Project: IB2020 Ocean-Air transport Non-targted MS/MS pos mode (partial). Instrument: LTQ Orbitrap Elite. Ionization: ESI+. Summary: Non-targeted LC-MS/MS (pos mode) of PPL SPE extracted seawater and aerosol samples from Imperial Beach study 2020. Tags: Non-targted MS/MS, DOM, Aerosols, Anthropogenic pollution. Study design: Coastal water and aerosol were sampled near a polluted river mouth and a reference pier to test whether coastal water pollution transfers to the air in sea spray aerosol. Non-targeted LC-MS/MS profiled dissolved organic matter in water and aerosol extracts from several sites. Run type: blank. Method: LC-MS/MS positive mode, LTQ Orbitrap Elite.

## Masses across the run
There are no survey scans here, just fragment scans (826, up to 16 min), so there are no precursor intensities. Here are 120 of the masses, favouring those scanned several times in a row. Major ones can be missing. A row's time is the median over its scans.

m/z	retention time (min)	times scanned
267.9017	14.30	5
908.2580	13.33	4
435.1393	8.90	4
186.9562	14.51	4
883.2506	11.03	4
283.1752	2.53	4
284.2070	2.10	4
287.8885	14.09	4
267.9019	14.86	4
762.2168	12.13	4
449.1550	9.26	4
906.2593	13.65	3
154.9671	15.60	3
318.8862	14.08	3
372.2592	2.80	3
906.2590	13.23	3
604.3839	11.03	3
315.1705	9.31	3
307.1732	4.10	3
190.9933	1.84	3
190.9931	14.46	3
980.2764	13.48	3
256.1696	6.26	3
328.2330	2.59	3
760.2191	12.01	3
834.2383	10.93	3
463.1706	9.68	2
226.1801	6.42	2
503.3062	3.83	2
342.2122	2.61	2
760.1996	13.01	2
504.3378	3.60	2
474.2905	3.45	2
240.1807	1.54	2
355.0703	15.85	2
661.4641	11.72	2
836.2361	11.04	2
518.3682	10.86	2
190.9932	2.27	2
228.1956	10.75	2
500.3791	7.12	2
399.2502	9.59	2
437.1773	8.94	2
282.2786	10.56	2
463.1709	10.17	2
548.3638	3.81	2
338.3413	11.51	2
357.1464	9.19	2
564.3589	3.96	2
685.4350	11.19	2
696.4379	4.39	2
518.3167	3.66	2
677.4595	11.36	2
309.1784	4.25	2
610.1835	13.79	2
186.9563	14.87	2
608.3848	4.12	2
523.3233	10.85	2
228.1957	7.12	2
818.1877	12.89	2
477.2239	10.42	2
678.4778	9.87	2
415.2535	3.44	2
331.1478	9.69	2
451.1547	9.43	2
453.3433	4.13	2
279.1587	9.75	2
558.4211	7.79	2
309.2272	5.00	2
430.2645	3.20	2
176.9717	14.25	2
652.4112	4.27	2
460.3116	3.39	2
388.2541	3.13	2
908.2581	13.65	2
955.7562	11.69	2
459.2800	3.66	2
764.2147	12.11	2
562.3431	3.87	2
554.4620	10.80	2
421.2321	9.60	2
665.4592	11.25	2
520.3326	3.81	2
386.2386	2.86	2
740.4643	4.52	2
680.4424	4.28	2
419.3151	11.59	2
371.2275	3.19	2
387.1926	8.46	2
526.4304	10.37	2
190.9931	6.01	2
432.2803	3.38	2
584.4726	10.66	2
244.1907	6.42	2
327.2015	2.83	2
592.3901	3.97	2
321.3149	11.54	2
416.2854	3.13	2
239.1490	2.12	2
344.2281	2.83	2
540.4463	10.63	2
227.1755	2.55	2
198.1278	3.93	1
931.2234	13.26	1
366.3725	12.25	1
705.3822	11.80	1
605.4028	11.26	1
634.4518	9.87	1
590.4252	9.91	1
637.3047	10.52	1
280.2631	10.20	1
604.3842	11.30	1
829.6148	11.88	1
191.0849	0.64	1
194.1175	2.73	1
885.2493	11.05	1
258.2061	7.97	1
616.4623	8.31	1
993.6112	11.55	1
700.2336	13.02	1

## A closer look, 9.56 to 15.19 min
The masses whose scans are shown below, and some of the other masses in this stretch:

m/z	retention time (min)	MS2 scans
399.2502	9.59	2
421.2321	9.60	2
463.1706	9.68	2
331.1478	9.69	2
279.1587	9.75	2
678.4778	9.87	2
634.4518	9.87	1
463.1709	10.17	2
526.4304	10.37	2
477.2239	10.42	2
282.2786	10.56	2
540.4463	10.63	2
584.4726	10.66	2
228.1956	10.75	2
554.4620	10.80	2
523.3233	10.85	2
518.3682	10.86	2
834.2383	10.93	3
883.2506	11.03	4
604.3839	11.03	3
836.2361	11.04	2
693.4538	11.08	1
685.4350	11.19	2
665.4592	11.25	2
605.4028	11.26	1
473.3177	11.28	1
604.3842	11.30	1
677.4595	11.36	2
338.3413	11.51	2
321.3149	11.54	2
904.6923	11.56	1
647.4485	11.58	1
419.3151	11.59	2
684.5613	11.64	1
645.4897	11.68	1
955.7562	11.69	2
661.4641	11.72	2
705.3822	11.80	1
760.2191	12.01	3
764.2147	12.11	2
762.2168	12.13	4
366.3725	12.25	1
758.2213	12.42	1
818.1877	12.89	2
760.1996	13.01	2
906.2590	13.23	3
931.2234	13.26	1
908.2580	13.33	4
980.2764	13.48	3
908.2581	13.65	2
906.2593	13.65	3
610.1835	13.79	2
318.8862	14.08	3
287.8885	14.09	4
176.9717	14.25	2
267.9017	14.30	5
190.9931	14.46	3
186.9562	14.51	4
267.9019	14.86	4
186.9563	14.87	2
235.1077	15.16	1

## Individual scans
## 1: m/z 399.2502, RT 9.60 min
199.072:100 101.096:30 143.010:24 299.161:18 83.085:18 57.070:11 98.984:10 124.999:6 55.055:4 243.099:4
C18H39O7P, seen as [M+H]+. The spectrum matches Tri(butoxyethyl)phosphate, CCCCOCCOP(=O)(OCCOCCCC)OCCOCCCC (MSI level 2). A positional isomer or stereoisomer could give the same spectrum. Class: Organic acids and derivatives > Organic phosphoric acids and derivatives.
Fragment ions:
- 299.161: C12H28O6P+ (loss of C6H12O)
- 243.099: C8H20O6P+ (loss of C10H20O)
- 199.072: C6H16O5P+
- 143.010: C2H8O5P+
- 124.999: C2H6O4P+
- 101.096: C6H13O+
- 98.984: H4O4P+
- 83.085: C6H11+
- 57.070: C4H9+

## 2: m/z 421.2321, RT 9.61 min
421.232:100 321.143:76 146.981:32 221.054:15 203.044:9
Comes out with scan 1, and the two masses fit one molecule, C18H39O7P, as [M+H]+ there and [M+Na]+ here. So this ion is probably C18H39NaO7P+.
Fragment ions:
- 421.232: C18H39NaO7P+ precursor
- 321.143: C12H27NaO6P+ (loss of C6H12O)
- 221.054: C6H15NaO5P+
- 203.044: C6H13NaO4P+
- 146.981: C2H5NaO4P+
Possible structures for C18H39O7P [M+Na]+ (probability):
- Tri(butoxyethyl)phosphate, CCCCOCCOP(=O)(OCCOCCCC)OCCOCCCC: 17%
- something else: 83%

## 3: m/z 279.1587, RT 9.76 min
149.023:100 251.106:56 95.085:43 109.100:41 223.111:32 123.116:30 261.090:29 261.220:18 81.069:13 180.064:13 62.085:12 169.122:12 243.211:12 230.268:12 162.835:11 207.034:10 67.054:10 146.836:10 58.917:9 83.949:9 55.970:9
Ion formula C16H23O4+; adduct and structure open. (p = 0.98). Likely class: Benzene and substituted derivatives.
Fragment ions:
- 169.122: C10H17O2+ (loss of C6H6O2)
- 149.023: C8H5O3+ (loss of C8H18O)
- 123.116: C9H15+ (loss of C7H8O4)
- 109.100: C8H13+ (loss of C8H10O4)
- 95.085: C7H11+ (loss of C9H12O4)
- 81.069: C6H9+ (loss of C10H14O4)
- 67.054: C5H7+

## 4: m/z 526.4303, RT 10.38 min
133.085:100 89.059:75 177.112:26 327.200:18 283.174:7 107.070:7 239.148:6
Likely formula C27H56O8 ([M+NH4]+, ion C27H60NO8+). (p = 0.99). Likely class: Organooxygen compounds.
Fragment ions:
- 327.200: C14H31O8+ (loss of C13H29N)
- 283.174: C12H27O7+
- 239.148: C10H23O6+
- 107.070: C4H11O3+
Possible structures for C27H56O8 [M+NH4]+ (probability):
- CCCCCCCCCCCCCOCCOCCOCCOCCOCCOCCOCCO: 19%
- CCCCCCCCCCCC(C)OCCOCCOCCOCCOCCOCCOCCO (in silico): 10%
- something else: 71%

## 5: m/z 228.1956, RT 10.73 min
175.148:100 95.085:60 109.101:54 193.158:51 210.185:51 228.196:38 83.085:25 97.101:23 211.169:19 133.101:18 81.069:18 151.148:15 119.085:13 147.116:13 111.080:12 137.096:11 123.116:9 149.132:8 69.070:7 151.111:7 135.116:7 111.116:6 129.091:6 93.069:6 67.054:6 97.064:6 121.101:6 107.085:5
Ion formula C13H26NO2+; adduct and structure open. (p = 1.00). Likely class: Fatty Acyls.
Fragment ions:
- 228.196: C13H26NO2+ precursor
- 211.169: C13H23O2+ (loss of NH3)
- 210.185: C13H24NO+ (loss of H2O)
- 193.158: C13H21O+ (loss of H2O + NH3)
- 175.148: C13H19+ (loss of 2 H2O + NH3)
- 151.148: C11H19+ (loss of C2H7NO2)
- 151.111: C10H15O+
- 149.132: C11H17+
- 147.116: C11H15+
- 135.116: C10H15+
- 133.101: C10H13+
- 129.091: C7H13O2+ (loss of C6H13N)
- 123.116: C9H15+ (loss of C4H11NO2)
- 121.101: C9H13+
- 119.085: C9H11+
- 111.116: C8H15+ (loss of C5H11NO2)
- 111.080: C7H11O+ (loss of C6H15NO)
- 109.101: C8H13+ (loss of C5H13NO2)
- 107.085: C8H11+
- 97.101: C7H13+ (loss of C6H13NO2)
- 97.064: C6H9O+ (loss of C7H17NO)
- 95.085: C7H11+ (loss of C6H15NO2)
- 93.069: C7H9+
- 83.085: C6H11+ (loss of C7H15NO2)
- 81.069: C6H9+ (loss of C7H17NO2)
- 69.070: C5H9+ (loss of C8H17NO2)
- 67.054: C5H7+ (loss of C8H19NO2)

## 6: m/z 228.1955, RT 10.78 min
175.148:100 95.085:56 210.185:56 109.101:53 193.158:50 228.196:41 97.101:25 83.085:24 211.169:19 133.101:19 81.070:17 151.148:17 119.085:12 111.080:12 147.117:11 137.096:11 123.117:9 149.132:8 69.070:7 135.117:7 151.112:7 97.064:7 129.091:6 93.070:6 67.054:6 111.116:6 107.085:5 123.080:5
Ion formula C13H26NO2+; adduct and structure open. (p = 1.00). Likely class: Fatty Acyls.
Fragment ions:
- 228.196: C13H26NO2+ precursor
- 211.169: C13H23O2+ (loss of NH3)
- 210.185: C13H24NO+ (loss of H2O)
- 193.158: C13H21O+ (loss of H2O + NH3)
- 175.148: C13H19+ (loss of 2 H2O + NH3)
- 151.148: C11H19+ (loss of C2H7NO2)
- 151.112: C10H15O+
- 149.132: C11H17+
- 147.117: C11H15+
- 135.117: C10H15+
- 133.101: C10H13+
- 129.091: C7H13O2+ (loss of C6H13N)
- 123.117: C9H15+ (loss of C4H11NO2)
- 123.080: C8H11O+
- 119.085: C9H11+
- 111.116: C8H15+ (loss of C5H11NO2)
- 111.080: C7H11O+ (loss of C6H15NO)
- 109.101: C8H13+ (loss of C5H13NO2)
- 107.085: C8H11+
- 97.101: C7H13+ (loss of C6H13NO2)
- 97.064: C6H9O+ (loss of C7H17NO)
- 95.085: C7H11+ (loss of C6H15NO2)
- 93.070: C7H9+
- 83.085: C6H11+ (loss of C7H15NO2)
- 81.070: C6H9+ (loss of C7H17NO2)
- 69.070: C5H9+ (loss of C8H17NO2)
- 67.054: C5H7+ (loss of C8H19NO2)

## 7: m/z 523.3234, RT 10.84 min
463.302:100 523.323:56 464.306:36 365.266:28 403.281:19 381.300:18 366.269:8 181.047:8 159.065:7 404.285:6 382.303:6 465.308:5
[M+Na]+ of C27H48O8; a weak lead is 2,3-diacetyloxypropyl 12-acetyloxyoctadecanoate, CCCCCCC(CCCCCCCCCCC(=O)OCC(COC(C)=O)OC(C)=O)OC(C)=O or something close to it. (p = 0.52).
Fragment ions:
- 523.323: C27H48NaO8+ precursor
- 463.302: C25H44NaO6+ (loss of C2H4O2)
- 381.300: C23H41O4+ (loss of C4H7NaO4)
- 181.047: C7H10NaO4+
- 159.065: C7H11O4+
Possible structures for C27H48O8 [M+Na]+ (probability):
- 2,3-diacetyloxypropyl 12-acetyloxyoctadecanoate, CCCCCCC(CCCCCCCCCCC(=O)OCC(COC(C)=O)OC(C)=O)OC(C)=O: 37%
- 1,3-diacetyloxypropan-2-yl 12-acetyloxyoctadecanoate, CCCCCCC(CCCCCCCCCCC(=O)OC(COC(C)=O)COC(C)=O)OC(C)=O: 7%
- CCCCCCCC(CCCCCCCCCC(=O)OCC(COC(C)=O)OC(C)=O)OC(C)=O: 6%
- 2,3-diacetyloxypropyl 3-acetyloxyoctadecanoate, CCCCCCCCCCCCCCCC(CC(=O)OCC(COC(C)=O)OC(C)=O)OC(C)=O: 3%
- something else: 47%

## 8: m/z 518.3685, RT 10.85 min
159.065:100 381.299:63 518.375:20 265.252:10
Appears at about the same time as scan 7, and the two masses fit one molecule, C27H48O8, as [M+Na]+ there and [M+NH4]+ here. The ion is then C27H52NO8+.
Fragment ions:
- 381.299: C23H41O4+ (loss of C4H11NO4)
- 265.252: C18H33O+
- 159.065: C7H11O4+
Possible structures for C27H48O8 [M+NH4]+ (probability):
- 2,3-diacetyloxypropyl 12-acetyloxyoctadecanoate, CCCCCCC(CCCCCCCCCCC(=O)OCC(COC(C)=O)OC(C)=O)OC(C)=O: 45%
- 1,3-diacetyloxypropan-2-yl 12-acetyloxyoctadecanoate, CCCCCCC(CCCCCCCCCCC(=O)OC(COC(C)=O)COC(C)=O)OC(C)=O: 7%
- CCCCCCCC(CCCCCCCCCC(=O)OCC(COC(C)=O)OC(C)=O)OC(C)=O: 6%
- 2,3-diacetyloxypropyl 9-acetyloxyoctadecanoate, CCCCCCCCCC(CCCCCCCC(=O)OCC(COC(C)=O)OC(C)=O)OC(C)=O: 4%
- 1,3-diacetyloxypropan-2-yl 10-acetyloxyoctadecanoate, CCCCCCCCC(CCCCCCCCC(=O)OC(COC(C)=O)COC(C)=O)OC(C)=O: 3%
- something else: 35%

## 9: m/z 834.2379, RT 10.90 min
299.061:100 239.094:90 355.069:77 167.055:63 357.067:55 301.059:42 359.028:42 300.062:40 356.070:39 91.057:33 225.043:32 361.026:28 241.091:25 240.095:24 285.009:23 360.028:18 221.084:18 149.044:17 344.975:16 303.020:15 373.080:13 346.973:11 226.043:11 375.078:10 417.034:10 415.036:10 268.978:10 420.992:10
Likely siloxane background ion. A better scan would help confirm this. (p = 0.93)

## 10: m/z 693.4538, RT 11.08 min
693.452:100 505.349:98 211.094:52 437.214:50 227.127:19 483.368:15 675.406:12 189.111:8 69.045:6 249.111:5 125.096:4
Best ion formula, uncertain: C37H66NaO10+.
Fragment ions:
- 693.452: C37H66NaO10+ precursor
- 483.368: C28H51O6+
- 437.214: C21H34NaO8+
- 249.111: C14H17O4+
- 227.127: C12H19O4+
- 211.094: C9H16NaO4+
- 189.111: C9H17O4+
- 125.096: C8H13O+

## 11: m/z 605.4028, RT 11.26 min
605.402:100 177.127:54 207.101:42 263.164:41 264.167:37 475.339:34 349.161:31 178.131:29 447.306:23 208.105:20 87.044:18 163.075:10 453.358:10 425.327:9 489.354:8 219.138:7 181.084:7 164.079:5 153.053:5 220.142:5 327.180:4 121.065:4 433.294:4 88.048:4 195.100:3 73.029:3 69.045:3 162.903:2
Best ion formula, uncertain: C33H58NaO8+.
Fragment ions:
- 605.402: C33H58NaO8+ precursor
- 453.358: C27H49O5+ (loss of C6H9NaO3)
- 447.306: C25H44NaO5+ (loss of C8H14O3)
- 433.294: C26H41O5+
- 425.327: C25H45O5+ (loss of C8H13NaO3)
- 349.161: C17H26NaO6+
- 327.180: C17H27O6+
- 263.164: C16H23O3+
- 219.138: C14H19O2+
- 207.101: C12H15O3+
- 177.127: C12H17O+
- 163.075: C10H11O2+
- 153.053: C6H10NaO3+
- 121.065: C8H9O+
- 87.044: C4H7O2+
- 73.029: C3H5O2+

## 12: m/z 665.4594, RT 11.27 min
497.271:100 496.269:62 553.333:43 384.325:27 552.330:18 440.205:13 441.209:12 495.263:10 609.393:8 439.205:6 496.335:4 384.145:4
Best ion formula, uncertain: C42H64O4P+. The selected precursor is its M+2 isotope peak.

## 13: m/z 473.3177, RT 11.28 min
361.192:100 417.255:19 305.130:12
Best ion formula, uncertain: C29H46O3P+. (p = 0.72). Likely class: Benzene and substituted derivatives.
Fragment ions:
- 417.255: C25H38O3P+ (loss of C4H8)
- 361.192: C21H30O3P+ (loss of C8H16)
- 305.130: C17H22O3P+ (loss of C12H24)

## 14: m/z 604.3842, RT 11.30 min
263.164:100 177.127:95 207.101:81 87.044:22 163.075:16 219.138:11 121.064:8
[M+NH4]+ of C34H50O8, probably Cc1cc(CCC(=O)OCCOCCOCCOC(=O)CCc2cc(C)c(O)c(C(C)(C)C)c2)cc(C(C)(C)C)c1O. (p = 0.85). Likely class: Benzene and substituted derivatives.
Fragment ions:
- 263.164: C16H23O3+ from *CCOC(=O)CCc1cc(C)c(O)c(C(C)(C)C)c1
- 219.138: C14H19O2+ from *C(=O)CCc1cc(C)c(O)c(C(C)(C)C)c1
- 207.101: C12H15O3+
- 177.127: C12H17O+ from *Cc1cc(C)c(O)c(C(C)(C)C)c1
- 163.075: C10H11O2+
- 121.064: C8H9O+
- 87.044: C4H7O2+
Possible structures for C34H50O8 [M+NH4]+ (probability):
- Cc1cc(CCC(=O)OCCOCCOCCOC(=O)CCc2cc(C)c(O)c(C(C)(C)C)c2)cc(C(C)(C)C)c1O: 85%
- something else: 15%

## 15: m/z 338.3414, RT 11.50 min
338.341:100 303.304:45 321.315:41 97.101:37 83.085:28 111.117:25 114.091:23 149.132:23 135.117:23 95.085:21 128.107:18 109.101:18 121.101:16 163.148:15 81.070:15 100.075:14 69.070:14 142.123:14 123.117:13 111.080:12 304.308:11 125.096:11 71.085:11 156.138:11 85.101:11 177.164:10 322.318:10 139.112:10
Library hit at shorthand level: FA 22:1 amide | C22H43NO | [M+H]+. Class: fatty acid amide.
Fragment ions:
- 338.341: C22H44NO+ precursor
- 321.315: C22H41O+ (loss of NH3)
- 303.304: C22H39+ (loss of H2O + NH3)
- 177.164: C13H21+
- 163.148: C12H19+
- 156.138: C9H18NO+ (loss of C13H26)
- 149.132: C11H17+
- 142.123: C8H16NO+ (loss of C14H28)
- 139.112: C9H15O+ (loss of C13H29N)
- 135.117: C10H15+
- 128.107: C7H14NO+
- 125.096: C8H13O+
- 123.117: C9H15+
- 121.101: C9H13+
- 114.091: C6H12NO+
- 111.117: C8H15+
- 111.080: C7H11O+
- 109.101: C8H13+
- 100.075: C5H10NO+
- 97.101: C7H13+
- 95.085: C7H11+
- 85.101: C6H13+
- 83.085: C6H11+
- 81.070: C6H9+
- 71.085: C5H11+
- 69.070: C5H9+

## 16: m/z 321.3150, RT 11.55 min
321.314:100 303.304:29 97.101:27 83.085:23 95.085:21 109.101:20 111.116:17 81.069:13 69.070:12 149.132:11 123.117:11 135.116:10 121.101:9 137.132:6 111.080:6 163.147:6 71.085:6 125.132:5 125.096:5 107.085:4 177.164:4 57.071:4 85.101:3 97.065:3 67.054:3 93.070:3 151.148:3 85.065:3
Elutes with scan 15, and the two masses fit one molecule, C22H43NO, as [M+H]+ there and [M+H-NH3]+ here. So this ion is probably C22H41O+.
Fragment ions:
- 321.314: C22H41O+ precursor
- 303.304: C22H39+ (loss of H2O)
- 177.164: C13H21+ (loss of C9H20O)
- 163.147: C12H19+ (loss of C10H22O)
- 151.148: C11H19+ (loss of C11H22O)
- 149.132: C11H17+ (loss of C11H24O)
- 137.132: C10H17+ (loss of C12H24O)
- 135.116: C10H15+ (loss of C12H26O)
- 125.132: C9H17+ (loss of C13H24O)
- 125.096: C8H13O+ (loss of C14H28)
- 123.117: C9H15+ (loss of C13H26O)
- 121.101: C9H13+
- 111.116: C8H15+
- 111.080: C7H11O+
- 109.101: C8H13+
- 107.085: C8H11+
- 97.101: C7H13+
- 97.065: C6H9O+
- 95.085: C7H11+
- 93.070: C7H9+
- 85.101: C6H13+
- 85.065: C5H9O+
- 83.085: C6H11+
- 81.069: C6H9+
- 71.085: C5H11+
- 69.070: C5H9+
- 67.054: C5H7+
- 57.071: C4H9+

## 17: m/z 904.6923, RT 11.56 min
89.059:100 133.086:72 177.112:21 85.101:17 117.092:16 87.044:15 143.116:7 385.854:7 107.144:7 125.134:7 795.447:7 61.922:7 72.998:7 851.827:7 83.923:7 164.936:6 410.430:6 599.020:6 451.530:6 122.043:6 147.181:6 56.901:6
Unknown.

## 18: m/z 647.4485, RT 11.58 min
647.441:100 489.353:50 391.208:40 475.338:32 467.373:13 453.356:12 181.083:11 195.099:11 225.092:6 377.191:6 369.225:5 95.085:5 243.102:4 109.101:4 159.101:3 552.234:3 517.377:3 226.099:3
Unknown.

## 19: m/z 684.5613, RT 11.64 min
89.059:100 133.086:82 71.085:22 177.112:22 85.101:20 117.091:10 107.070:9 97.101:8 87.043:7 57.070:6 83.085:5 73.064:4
[M+NH4]+ of C36H74O10; a weak lead is CCCCCCCCCCCCCCCCCCOCCOCCOCCOCCOCCOCCOCCOCCOCCO or something close to it. (p = 0.54). Likely class: Organooxygen compounds.
Fragment ions:
- 117.091: C6H13O2+
- 107.070: C4H11O3+
- 97.101: C7H13+
- 87.043: C4H7O2+
- 85.101: C6H13+
- 83.085: C6H11+
- 73.064: C4H9O+
- 71.085: C5H11+
- 57.070: C4H9+

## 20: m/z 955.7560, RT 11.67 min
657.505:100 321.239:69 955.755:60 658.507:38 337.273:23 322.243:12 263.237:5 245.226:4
Best ion formula, uncertain: C57H104NaO9+.
Fragment ions:
- 955.755: C57H104NaO9+ precursor
- 337.273: C21H37O3+
- 321.239: C18H34NaO3+
- 263.237: C18H31O+
- 245.226: C18H29+

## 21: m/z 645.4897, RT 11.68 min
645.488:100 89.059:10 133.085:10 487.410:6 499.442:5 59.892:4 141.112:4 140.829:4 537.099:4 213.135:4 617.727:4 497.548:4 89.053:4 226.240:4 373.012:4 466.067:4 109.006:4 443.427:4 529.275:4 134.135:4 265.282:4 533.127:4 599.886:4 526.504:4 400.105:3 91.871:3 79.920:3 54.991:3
Ion formula C34H70NaO9+; adduct and structure open. This ion alone may not settle the call.

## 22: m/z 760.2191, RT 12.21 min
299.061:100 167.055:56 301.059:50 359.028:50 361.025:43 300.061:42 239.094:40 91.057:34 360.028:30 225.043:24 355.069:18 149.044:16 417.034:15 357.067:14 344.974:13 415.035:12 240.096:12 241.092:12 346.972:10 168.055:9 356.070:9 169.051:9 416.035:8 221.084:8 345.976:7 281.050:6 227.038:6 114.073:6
Likely siloxane background ion. (p = 0.95)

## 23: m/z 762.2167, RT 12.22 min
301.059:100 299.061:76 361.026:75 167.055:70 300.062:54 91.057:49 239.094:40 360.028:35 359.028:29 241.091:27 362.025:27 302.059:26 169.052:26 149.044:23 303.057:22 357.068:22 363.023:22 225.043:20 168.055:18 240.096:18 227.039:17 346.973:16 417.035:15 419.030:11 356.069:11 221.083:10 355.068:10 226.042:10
Not annotated.

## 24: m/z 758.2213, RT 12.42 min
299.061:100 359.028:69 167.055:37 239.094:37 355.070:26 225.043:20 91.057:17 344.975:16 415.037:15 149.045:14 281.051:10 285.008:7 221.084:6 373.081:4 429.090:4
Likely siloxane background ion. (p = 0.95)

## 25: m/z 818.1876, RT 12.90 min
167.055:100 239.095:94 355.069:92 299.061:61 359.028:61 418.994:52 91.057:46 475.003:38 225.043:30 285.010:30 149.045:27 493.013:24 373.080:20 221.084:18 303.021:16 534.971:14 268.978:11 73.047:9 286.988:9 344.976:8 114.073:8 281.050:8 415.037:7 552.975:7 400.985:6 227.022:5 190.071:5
Likely siloxane background ion. (p = 0.95)

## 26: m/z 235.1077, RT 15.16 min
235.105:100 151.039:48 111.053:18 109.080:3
Likely formula C12H14N2O3 ([M+H]+, ion C12H15N2O3+). (p = 0.97).
Fragment ions:
- 235.105: C12H15N2O3+ precursor
- 151.039: C8H7O3+ (loss of C4H8N2)

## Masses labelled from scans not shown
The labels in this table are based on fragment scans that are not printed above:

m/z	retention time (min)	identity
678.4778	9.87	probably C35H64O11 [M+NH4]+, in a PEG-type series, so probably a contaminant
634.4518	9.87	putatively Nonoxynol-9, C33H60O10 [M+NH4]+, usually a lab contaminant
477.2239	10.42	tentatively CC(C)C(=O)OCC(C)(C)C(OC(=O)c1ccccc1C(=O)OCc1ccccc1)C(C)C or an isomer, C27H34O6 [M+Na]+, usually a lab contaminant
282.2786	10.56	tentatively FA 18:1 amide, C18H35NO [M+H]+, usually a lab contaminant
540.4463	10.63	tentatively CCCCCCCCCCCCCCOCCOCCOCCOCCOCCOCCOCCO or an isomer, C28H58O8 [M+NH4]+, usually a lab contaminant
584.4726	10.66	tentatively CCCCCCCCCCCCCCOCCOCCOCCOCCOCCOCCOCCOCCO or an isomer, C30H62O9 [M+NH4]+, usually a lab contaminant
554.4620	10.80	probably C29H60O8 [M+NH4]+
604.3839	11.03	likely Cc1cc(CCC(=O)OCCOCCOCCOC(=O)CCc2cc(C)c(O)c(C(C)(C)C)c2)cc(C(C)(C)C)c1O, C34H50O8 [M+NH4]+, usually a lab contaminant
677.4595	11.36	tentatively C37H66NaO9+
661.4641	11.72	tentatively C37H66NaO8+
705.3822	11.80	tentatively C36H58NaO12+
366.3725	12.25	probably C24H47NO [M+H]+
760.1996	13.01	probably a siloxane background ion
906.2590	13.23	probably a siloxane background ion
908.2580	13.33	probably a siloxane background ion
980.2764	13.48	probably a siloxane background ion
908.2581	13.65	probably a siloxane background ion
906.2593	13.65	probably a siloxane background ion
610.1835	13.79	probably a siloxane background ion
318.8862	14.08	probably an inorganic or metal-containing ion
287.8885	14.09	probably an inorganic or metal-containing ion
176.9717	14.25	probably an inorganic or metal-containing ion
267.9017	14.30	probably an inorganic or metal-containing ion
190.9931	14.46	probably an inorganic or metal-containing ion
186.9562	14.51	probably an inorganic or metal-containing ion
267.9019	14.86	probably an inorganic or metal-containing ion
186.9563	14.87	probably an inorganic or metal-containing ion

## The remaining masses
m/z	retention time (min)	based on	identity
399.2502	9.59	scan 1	putatively Tri(butoxyethyl)phosphate, C18H39O7P [M+H]+, usually a lab contaminant
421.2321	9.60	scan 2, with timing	probably [M+Na]+ of the molecule that gives 399.2502 (putatively Tri(butoxyethyl)phosphate), usually a lab contaminant
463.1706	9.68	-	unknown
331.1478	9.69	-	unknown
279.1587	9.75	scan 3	C16H23O4+
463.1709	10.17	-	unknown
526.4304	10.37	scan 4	probably C27H56O8 [M+NH4]+
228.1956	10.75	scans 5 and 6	C13H26NO2+
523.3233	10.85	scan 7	tentatively 2,3-diacetyloxypropyl 12-acetyloxyoctadecanoate or an isomer, C27H48O8 [M+Na]+
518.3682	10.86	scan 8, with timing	probably [M+NH4]+ of the molecule that gives 523.3233 (C27H48O8)
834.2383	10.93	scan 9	probably a siloxane background ion
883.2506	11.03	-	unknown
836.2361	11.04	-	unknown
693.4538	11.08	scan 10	tentatively C37H66NaO10+
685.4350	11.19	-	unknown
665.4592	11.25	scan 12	perhaps an isotope peak of C42H64O4P+
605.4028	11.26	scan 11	tentatively C33H58NaO8+
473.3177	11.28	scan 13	tentatively C29H46O3P+
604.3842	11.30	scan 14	likely Cc1cc(CCC(=O)OCCOCCOCCOC(=O)CCc2cc(C)c(O)c(C(C)(C)C)c2)cc(C(C)(C)C)c1O, C34H50O8 [M+NH4]+, usually a lab contaminant
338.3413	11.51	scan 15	putatively FA 22:1 amide, C22H43NO [M+H]+, usually a lab contaminant
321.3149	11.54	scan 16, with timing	probably [M+H-NH3]+ of the molecule that gives 338.3413 (putatively FA 22:1 amide), usually a lab contaminant
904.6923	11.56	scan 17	unknown
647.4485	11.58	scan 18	unknown
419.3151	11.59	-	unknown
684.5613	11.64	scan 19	tentatively CCCCCCCCCCCCCCCCCCOCCOCCOCCOCCOCCOCCOCCOCCOCCO or an isomer, C36H74O10 [M+NH4]+, usually a lab contaminant
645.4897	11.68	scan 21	probably C34H70NaO9+
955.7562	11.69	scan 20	tentatively C57H104NaO9+
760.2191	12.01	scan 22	probably a siloxane background ion
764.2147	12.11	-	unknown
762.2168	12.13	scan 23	unknown
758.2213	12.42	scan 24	probably a siloxane background ion
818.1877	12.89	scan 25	probably a siloxane background ion
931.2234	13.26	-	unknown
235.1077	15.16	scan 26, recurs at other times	probably C12H14N2O3 [M+H]+ (perhaps background, or a peak's tail)

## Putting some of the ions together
- At 9.59 min, 2 masses probably come from one molecule, putatively Tri(butoxyethyl)phosphate (C18H39O7P), usually a lab contaminant: 399.2502 [M+H]+ and 421.2321 [M+Na]+.
- At 10.85 min, 2 masses probably come from one molecule, tentatively 2,3-diacetyloxypropyl 12-acetyloxyoctadecanoate or an isomer (C27H48O8): 523.3233 [M+Na]+ and 518.3682 [M+NH4]+.
- At 11.51 min, 2 masses probably come from one molecule, putatively FA 22:1 amide (C22H43NO), usually a lab contaminant: 338.3413 [M+H]+ and 321.3149 [M+H-NH3]+.